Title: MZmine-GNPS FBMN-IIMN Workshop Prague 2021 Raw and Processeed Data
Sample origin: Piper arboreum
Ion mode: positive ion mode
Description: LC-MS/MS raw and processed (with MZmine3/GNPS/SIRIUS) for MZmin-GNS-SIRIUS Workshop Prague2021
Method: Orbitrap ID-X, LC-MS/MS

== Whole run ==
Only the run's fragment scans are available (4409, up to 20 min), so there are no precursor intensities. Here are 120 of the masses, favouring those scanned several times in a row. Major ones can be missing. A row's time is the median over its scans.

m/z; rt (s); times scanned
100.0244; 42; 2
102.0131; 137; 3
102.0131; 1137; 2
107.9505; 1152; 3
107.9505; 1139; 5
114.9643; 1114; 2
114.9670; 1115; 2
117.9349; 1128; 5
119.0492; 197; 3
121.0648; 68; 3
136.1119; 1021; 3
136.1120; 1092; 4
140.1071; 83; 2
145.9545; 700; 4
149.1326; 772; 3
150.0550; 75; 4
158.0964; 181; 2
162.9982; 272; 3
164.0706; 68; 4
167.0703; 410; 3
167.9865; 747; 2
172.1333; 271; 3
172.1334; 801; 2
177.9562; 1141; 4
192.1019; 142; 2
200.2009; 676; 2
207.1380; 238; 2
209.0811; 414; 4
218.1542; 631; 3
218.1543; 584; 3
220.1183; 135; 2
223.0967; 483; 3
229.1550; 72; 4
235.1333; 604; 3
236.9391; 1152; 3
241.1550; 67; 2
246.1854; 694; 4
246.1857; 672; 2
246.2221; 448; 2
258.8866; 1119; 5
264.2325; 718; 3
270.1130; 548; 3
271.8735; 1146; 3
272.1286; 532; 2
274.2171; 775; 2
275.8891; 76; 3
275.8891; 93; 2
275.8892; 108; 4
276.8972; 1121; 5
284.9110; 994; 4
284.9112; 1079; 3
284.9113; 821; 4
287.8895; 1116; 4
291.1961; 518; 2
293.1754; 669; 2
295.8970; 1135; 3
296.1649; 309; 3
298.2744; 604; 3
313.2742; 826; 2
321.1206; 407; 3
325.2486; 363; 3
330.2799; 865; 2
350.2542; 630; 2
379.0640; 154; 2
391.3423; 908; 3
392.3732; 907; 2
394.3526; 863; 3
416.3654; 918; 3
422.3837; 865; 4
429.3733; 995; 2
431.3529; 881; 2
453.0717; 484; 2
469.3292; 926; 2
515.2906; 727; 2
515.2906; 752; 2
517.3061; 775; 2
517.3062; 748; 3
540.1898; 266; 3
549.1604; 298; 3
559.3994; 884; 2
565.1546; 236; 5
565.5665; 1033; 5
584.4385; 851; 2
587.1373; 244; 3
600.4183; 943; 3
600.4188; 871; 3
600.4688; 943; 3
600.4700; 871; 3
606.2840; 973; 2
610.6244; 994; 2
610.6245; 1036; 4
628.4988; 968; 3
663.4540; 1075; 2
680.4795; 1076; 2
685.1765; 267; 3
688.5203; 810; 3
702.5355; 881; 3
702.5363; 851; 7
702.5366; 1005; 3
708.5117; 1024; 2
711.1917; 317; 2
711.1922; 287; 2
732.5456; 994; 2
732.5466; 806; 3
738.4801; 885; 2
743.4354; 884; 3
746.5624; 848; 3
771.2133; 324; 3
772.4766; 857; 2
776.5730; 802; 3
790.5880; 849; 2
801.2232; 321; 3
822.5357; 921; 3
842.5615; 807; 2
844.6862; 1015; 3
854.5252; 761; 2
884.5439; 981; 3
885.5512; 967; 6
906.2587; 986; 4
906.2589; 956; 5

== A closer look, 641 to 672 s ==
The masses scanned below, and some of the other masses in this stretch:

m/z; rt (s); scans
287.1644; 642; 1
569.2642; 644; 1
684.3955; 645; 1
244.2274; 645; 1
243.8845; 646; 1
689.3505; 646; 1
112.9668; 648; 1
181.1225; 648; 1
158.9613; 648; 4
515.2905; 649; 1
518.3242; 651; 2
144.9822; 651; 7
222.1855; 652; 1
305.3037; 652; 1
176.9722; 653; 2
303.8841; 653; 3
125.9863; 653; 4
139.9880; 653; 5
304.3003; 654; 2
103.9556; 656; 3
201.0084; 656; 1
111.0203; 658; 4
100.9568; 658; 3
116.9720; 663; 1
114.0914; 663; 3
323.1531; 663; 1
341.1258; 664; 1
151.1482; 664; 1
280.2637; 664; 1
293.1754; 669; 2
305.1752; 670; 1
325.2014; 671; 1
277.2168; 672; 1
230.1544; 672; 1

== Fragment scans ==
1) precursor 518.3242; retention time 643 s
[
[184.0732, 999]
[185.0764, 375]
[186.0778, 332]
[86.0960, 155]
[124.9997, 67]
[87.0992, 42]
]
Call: Likely the lipid LPC 18:3 (C26H48NO7P, [M+H]+).
Fragment ions: 184.0732 C5H15NO4P+ | 124.9997 C2H6O4P+ | 86.0960 C5H12N+

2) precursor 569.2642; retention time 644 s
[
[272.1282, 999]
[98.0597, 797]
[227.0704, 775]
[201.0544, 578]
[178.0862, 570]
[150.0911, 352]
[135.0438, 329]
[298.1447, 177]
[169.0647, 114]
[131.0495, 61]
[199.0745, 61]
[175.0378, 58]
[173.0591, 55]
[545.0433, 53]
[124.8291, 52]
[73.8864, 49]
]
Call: C34H37N2O6+; most likely C34H36N2O6 as [M+H]+. No structure assigned.
Possible structures for C34H36N2O6 [M+H]+ (probability): O=C(C=CC1C(C=Cc2ccc3c(c2)OCO3)C(C=Cc2ccc3c(c2)OCO3)C1C(=O)N1CCCC1)N1CCCC1 (in silico), p=0.09 | O=C(C1C=CC(c2ccc3c(c2)OCO3)C(C=CC=Cc2ccc3c(c2)OCO3)C1C(=O)N1CCCC1)N1CCCC1 (in silico), p=0.03 | something else, p=0.88
Fragment ions: 298.1447 C21H18N2+• | 272.1282 C16H18NO3+ | 227.0704 C14H11O3+ | 201.0544 C12H9O3+ | 199.0745 C13H11O2+ | 178.0862 C10H12NO2+ | 175.0378 C10H7O3+ | 173.0591 C11H9O2+ | 169.0647 C12H9O+ | 150.0911 C9H12NO+ | 135.0438 C8H7O2+ | 131.0495 C9H7O+ | 98.0597 C5H8NO+

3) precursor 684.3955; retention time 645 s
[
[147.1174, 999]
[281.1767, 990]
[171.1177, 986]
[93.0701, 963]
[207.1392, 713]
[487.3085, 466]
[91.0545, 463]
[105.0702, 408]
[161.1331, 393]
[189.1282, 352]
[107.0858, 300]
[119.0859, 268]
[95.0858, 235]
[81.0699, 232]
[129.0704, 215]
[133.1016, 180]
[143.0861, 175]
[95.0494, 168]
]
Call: Small ions: 107.0858 C8H11+, 105.0702 C8H9+, 95.0858 C7H11+, 95.0494 C6H7O+, 93.0701 C7H9+, 91.0545 C7H7+, 81.0699 C6H9+. Commonly read as 91.0545 (benzyl or tropylium), though other structures fit. Formula: undetermined. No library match.

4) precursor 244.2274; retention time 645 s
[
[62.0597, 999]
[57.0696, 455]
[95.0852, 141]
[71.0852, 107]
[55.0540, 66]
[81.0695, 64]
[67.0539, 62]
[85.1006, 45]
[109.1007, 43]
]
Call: C14H29NO2, seen as [M+H]+. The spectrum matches N-lauroylethanolamine, CCCCCCCCCCCC(=O)NCCO (MSI level 2). The spectrum does not place double bonds or branches.
Fragment ions: 109.1007 C8H13+ | 95.0852 C7H11+ | 81.0695 C6H9+ | 71.0852 C5H11+ | 67.0539 C5H7+ | 62.0597 C2H8NO+ | 57.0696 C4H9+ | 55.0540 C4H7+

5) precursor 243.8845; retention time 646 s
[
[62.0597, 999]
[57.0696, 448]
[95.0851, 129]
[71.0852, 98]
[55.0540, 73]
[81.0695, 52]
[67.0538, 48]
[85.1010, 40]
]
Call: Formula: undetermined. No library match.

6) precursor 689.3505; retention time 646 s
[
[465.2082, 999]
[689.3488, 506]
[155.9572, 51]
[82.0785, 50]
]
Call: Ion formula probably C35H54NaO12+.
Possible structures for C35H54O12 [M+Na]+ (probability): Uzarigenin-glucoside-canaroside, CC1OC(OC2C(OC3CCC4(C)C(CCC5C4CCC4(C)C(C6=CC(=O)OC6)CCC54O)C3)OC(CO)C(O)C2O)CC(O)C1O, p=0.35 | something else, p=0.65

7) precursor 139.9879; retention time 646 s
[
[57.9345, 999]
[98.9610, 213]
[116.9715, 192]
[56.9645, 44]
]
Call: Reads as inorganic or metal-containing ion.

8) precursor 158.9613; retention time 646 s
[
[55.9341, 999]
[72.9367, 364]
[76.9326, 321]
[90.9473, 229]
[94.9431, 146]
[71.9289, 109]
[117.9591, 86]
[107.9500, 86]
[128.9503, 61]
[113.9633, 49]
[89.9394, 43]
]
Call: Reads as salt cluster ion.

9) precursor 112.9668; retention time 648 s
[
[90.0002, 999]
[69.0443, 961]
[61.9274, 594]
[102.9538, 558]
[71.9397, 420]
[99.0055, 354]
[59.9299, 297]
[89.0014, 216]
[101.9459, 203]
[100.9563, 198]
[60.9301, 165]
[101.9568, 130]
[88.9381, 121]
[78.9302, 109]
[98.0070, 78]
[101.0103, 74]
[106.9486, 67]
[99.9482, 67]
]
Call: Reads as inorganic or metal-containing ion.

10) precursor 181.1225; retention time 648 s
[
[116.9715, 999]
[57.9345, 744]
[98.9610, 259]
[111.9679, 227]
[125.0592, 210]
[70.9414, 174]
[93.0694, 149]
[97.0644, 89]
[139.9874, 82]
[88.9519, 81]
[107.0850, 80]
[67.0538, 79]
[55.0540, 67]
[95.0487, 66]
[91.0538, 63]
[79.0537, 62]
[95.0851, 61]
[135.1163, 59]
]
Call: C11H17O2+; most likely C11H16O2 as [M+H]+. No structure assigned. Much of the strong signal is not assigned to this ion.

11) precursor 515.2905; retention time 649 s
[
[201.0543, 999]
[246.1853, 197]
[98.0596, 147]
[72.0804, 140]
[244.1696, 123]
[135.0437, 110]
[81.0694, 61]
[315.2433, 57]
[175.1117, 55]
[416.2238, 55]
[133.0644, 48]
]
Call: Small ions: 98.0596 C5H8NO+, 81.0694 C6H9+, 72.0804 C4H10N+. Tentative formulas, best first: C32H39N2O4+, score 0.50. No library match.

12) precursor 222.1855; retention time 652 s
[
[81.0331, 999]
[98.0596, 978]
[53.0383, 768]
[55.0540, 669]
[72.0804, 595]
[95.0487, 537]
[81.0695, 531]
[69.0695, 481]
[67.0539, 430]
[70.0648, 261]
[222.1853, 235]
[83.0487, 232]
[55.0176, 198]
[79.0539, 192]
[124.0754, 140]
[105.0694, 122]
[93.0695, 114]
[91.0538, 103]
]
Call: Likely the lipid FA 10:2 amide of pyrrolidine (C14H23NO, [M+H]+).
Fragment ions: 222.1853 C14H24NO+ (precursor) | 124.0754 C7H10NO+ (C7H14 lost) | 105.0694 C8H9+ | 98.0596 C5H8NO+ | 95.0487 C6H7O+ | 93.0695 C7H9+ | 91.0538 C7H7+ | 83.0487 C5H7O+ | 81.0695 C6H9+ | 81.0331 C5H5O+ | 79.0539 C6H7+ | 72.0804 C4H10N+ | 70.0648 C4H8N+ | 69.0695 C5H9+ | 67.0539 C5H7+ | 55.0540 C4H7+ | 55.0176 C3H3O+ | 53.0383 C4H5+

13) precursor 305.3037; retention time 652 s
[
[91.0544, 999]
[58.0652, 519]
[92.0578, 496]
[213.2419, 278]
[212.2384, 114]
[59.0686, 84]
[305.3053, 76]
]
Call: Likely Benzododecinium, CCCCCCCCCCCC[N+](C)(C)Cc1ccccc1 or a close isomer (C21H38N, [M]+). The selected precursor is its M+1 isotope peak.

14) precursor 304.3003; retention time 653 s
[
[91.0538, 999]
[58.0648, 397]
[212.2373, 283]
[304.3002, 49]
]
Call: The ion is C21H38N+. Likely class: Benzene and substituted derivatives.
Fragment ions: 304.3002 C21H38N+ (precursor) | 212.2373 C14H30N+ (C7H8 lost) | 91.0538 C7H7+ | 58.0648 C3H8N+

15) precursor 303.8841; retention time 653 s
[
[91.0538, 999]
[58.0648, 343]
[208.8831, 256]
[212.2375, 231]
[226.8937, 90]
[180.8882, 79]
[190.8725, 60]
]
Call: Reads as inorganic or metal-containing ion. A better scan would help confirm this.

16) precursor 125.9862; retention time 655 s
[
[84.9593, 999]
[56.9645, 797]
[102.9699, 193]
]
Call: Reads as calcium adduct ion (CaC3H4NO2+).

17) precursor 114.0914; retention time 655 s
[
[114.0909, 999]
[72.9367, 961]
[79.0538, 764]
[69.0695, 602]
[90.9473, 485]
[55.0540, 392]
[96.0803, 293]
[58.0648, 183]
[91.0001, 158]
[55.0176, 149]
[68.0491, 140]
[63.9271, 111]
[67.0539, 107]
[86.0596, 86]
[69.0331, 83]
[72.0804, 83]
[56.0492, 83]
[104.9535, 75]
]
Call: C6H12NO+; most likely C6H11NO as [M+H]+. No structure assigned.
Possible structures (probability): Caprolactam, OC1=NCCCCC1 as [M+H]+, p=0.12 | Aminocaproic acid, NCCCCCC(=O)O as [M+H-H2O]+, p=0.04 | Leucine, CC(C)CC(N)C(=O)O as [M+H-H2O]+, p=0.04 | 3-iminohexan-2-one, CCCC(=N)C(C)=O as [M+H]+, p=0.03 | something else, p=0.77
Fragment ions: 114.0909 C6H12NO+ (precursor) | 96.0803 C6H10N+ (H2O lost) | 86.0596 C4H8NO+ (C2H4 lost) | 79.0538 C6H7+ (H2O + NH3 lost) | 72.0804 C4H10N+ (C2H2O lost) | 69.0695 C5H9+ (CH3NO lost) | 69.0331 C4H5O+ (C2H7N lost) | 68.0491 C4H6N+ (C2H6O lost) | 67.0539 C5H7+ (CH5NO lost) | 58.0648 C3H8N+ (C3H4O lost) | 56.0492 C3H6N+ (C3H6O lost) | 55.0540 C4H7+ (C2H5NO lost) | 55.0176 C3H3O+ (C3H9N lost)

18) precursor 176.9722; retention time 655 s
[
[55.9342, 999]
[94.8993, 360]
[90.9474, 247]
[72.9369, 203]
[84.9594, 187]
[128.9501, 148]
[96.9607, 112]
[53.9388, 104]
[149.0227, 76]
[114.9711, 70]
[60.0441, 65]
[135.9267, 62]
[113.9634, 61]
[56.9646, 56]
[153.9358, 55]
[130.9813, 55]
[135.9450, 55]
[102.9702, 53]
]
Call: Reads as inorganic or metal-containing ion.

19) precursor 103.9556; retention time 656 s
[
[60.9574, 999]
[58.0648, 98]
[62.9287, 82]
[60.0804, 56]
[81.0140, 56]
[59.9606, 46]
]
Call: Reads as inorganic or metal-containing ion.

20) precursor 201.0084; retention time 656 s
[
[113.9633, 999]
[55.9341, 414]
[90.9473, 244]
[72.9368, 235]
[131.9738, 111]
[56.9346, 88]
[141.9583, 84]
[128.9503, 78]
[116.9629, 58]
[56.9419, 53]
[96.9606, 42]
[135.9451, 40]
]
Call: Reads as inorganic or metal-containing ion.

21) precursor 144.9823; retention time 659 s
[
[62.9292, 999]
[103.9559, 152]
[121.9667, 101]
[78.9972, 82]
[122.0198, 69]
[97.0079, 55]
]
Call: Reads as inorganic or metal-containing ion.

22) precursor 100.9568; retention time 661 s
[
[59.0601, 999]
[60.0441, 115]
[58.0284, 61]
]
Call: Formula: undetermined. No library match.

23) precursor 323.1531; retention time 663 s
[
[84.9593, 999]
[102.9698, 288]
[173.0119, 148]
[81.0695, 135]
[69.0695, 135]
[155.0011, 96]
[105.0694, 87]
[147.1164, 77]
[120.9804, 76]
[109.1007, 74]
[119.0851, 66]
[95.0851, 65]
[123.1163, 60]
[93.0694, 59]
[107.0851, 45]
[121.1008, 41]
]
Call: Small ions: 147.1164 C11H15+, 123.1163 C9H15+, 119.0851 C9H11+, 109.1007 C8H13+, 105.0694 C8H9+, 95.0851 C7H11+, 93.0694 C7H9+, 81.0695 C6H9+, 69.0695 C5H9+. Formula: undetermined. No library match.

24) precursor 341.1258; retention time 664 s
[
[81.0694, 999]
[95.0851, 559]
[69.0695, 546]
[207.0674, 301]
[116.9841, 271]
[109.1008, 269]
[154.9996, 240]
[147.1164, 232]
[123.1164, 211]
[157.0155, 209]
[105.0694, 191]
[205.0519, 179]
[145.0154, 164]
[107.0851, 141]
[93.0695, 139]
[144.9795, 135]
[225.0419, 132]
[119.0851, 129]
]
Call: Small ions: 147.1164 C11H15+, 123.1164 C9H15+, 119.0851 C9H11+, 109.1008 C8H13+, 107.0851 C8H11+, 105.0694 C8H9+, 95.0851 C7H11+, 93.0695 C7H9+, 81.0694 C6H9+, 69.0695 C5H9+. Formula: undetermined. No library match.

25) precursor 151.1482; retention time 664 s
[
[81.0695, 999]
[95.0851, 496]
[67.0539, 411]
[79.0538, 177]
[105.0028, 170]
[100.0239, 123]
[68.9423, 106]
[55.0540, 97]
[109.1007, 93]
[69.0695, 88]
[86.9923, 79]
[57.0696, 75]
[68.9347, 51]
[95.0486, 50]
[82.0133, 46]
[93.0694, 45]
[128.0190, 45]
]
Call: The ion is C11H19+.
Fragment ions: 109.1007 C8H13+ (C3H6 lost) | 95.0851 C7H11+ (C4H8 lost) | 93.0694 C7H9+ (C4H10 lost) | 81.0695 C6H9+ (C5H10 lost) | 79.0538 C6H7+ (C5H12 lost) | 69.0695 C5H9+ (C6H10 lost) | 67.0539 C5H7+ (C6H12 lost) | 57.0696 C4H9+ (C7H10 lost) | 55.0540 C4H7+ (C7H12 lost)

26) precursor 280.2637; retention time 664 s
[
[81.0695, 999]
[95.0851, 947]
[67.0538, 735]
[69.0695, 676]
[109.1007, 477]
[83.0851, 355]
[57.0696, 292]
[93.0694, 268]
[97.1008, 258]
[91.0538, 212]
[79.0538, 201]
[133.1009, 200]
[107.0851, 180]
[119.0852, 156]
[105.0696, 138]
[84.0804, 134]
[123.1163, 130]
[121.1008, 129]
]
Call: The ion is C18H34NO+.
Fragment ions: 133.1009 C10H13+ | 123.1163 C9H15+ | 121.1008 C9H13+ | 119.0852 C9H11+ | 109.1007 C8H13+ | 107.0851 C8H11+ | 105.0696 C8H9+ | 97.1008 C7H13+ | 95.0851 C7H11+ | 93.0694 C7H9+ | 91.0538 C7H7+ | 84.0804 C5H10N+ | 83.0851 C6H11+ | 81.0695 C6H9+ | 79.0538 C6H7+ | 69.0695 C5H9+ | 67.0538 C5H7+ | 57.0696 C4H9+

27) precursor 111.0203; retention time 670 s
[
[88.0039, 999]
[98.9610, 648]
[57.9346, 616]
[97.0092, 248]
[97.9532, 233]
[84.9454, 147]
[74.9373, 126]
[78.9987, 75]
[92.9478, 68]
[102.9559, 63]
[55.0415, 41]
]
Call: Reads as inorganic or metal-containing ion.

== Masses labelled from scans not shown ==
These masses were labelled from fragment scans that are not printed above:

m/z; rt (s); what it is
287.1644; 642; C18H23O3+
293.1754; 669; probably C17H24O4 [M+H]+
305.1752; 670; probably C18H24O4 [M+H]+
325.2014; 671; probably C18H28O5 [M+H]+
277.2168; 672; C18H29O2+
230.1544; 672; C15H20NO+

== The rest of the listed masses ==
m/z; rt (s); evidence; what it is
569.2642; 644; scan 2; probably C34H36N2O6 [M+H]+
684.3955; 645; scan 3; unknown
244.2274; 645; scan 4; putatively N-lauroylethanolamine or an isomer, C14H29NO2 [M+H]+
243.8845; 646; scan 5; unknown
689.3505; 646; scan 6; tentatively C35H54NaO12+
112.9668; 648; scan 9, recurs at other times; probably an inorganic or metal-containing ion (perhaps background, or a peak's tail)
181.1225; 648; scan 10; probably C11H16O2 [M+H]+ (the spectrum may be mixed)
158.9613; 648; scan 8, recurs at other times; probably a salt cluster ion (perhaps background, or a peak's tail)
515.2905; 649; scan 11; unknown
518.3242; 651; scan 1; likely LPC 18:3, C26H48NO7P [M+H]+
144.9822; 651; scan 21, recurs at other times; probably an inorganic or metal-containing ion (perhaps background, or a peak's tail)
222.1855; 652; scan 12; likely FA 10:2 amide of pyrrolidine, C14H23NO [M+H]+
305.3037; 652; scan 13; perhaps an isotope peak of C21H38N+
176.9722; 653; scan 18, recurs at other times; probably an inorganic or metal-containing ion (perhaps background, or a peak's tail)
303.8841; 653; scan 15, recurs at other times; probably an inorganic or metal-containing ion (perhaps background, or a peak's tail)
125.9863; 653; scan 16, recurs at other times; probably a calcium adduct ion (perhaps background, or a peak's tail)
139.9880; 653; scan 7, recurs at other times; probably an inorganic or metal-containing ion (perhaps background, or a peak's tail)
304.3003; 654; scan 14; C21H38N+
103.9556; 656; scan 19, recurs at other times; probably an inorganic or metal-containing ion (perhaps background, or a peak's tail)
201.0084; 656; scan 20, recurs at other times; probably an inorganic or metal-containing ion (perhaps background, or a peak's tail)
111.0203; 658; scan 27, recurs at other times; probably an inorganic or metal-containing ion (perhaps background, or a peak's tail)
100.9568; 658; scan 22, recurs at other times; unknown (perhaps background, or a peak's tail)
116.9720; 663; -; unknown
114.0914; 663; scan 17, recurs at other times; probably C6H11NO [M+H]+ (perhaps background, or a peak's tail)
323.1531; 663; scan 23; unknown
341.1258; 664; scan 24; unknown
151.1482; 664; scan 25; C11H19+
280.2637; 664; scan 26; C18H34NO+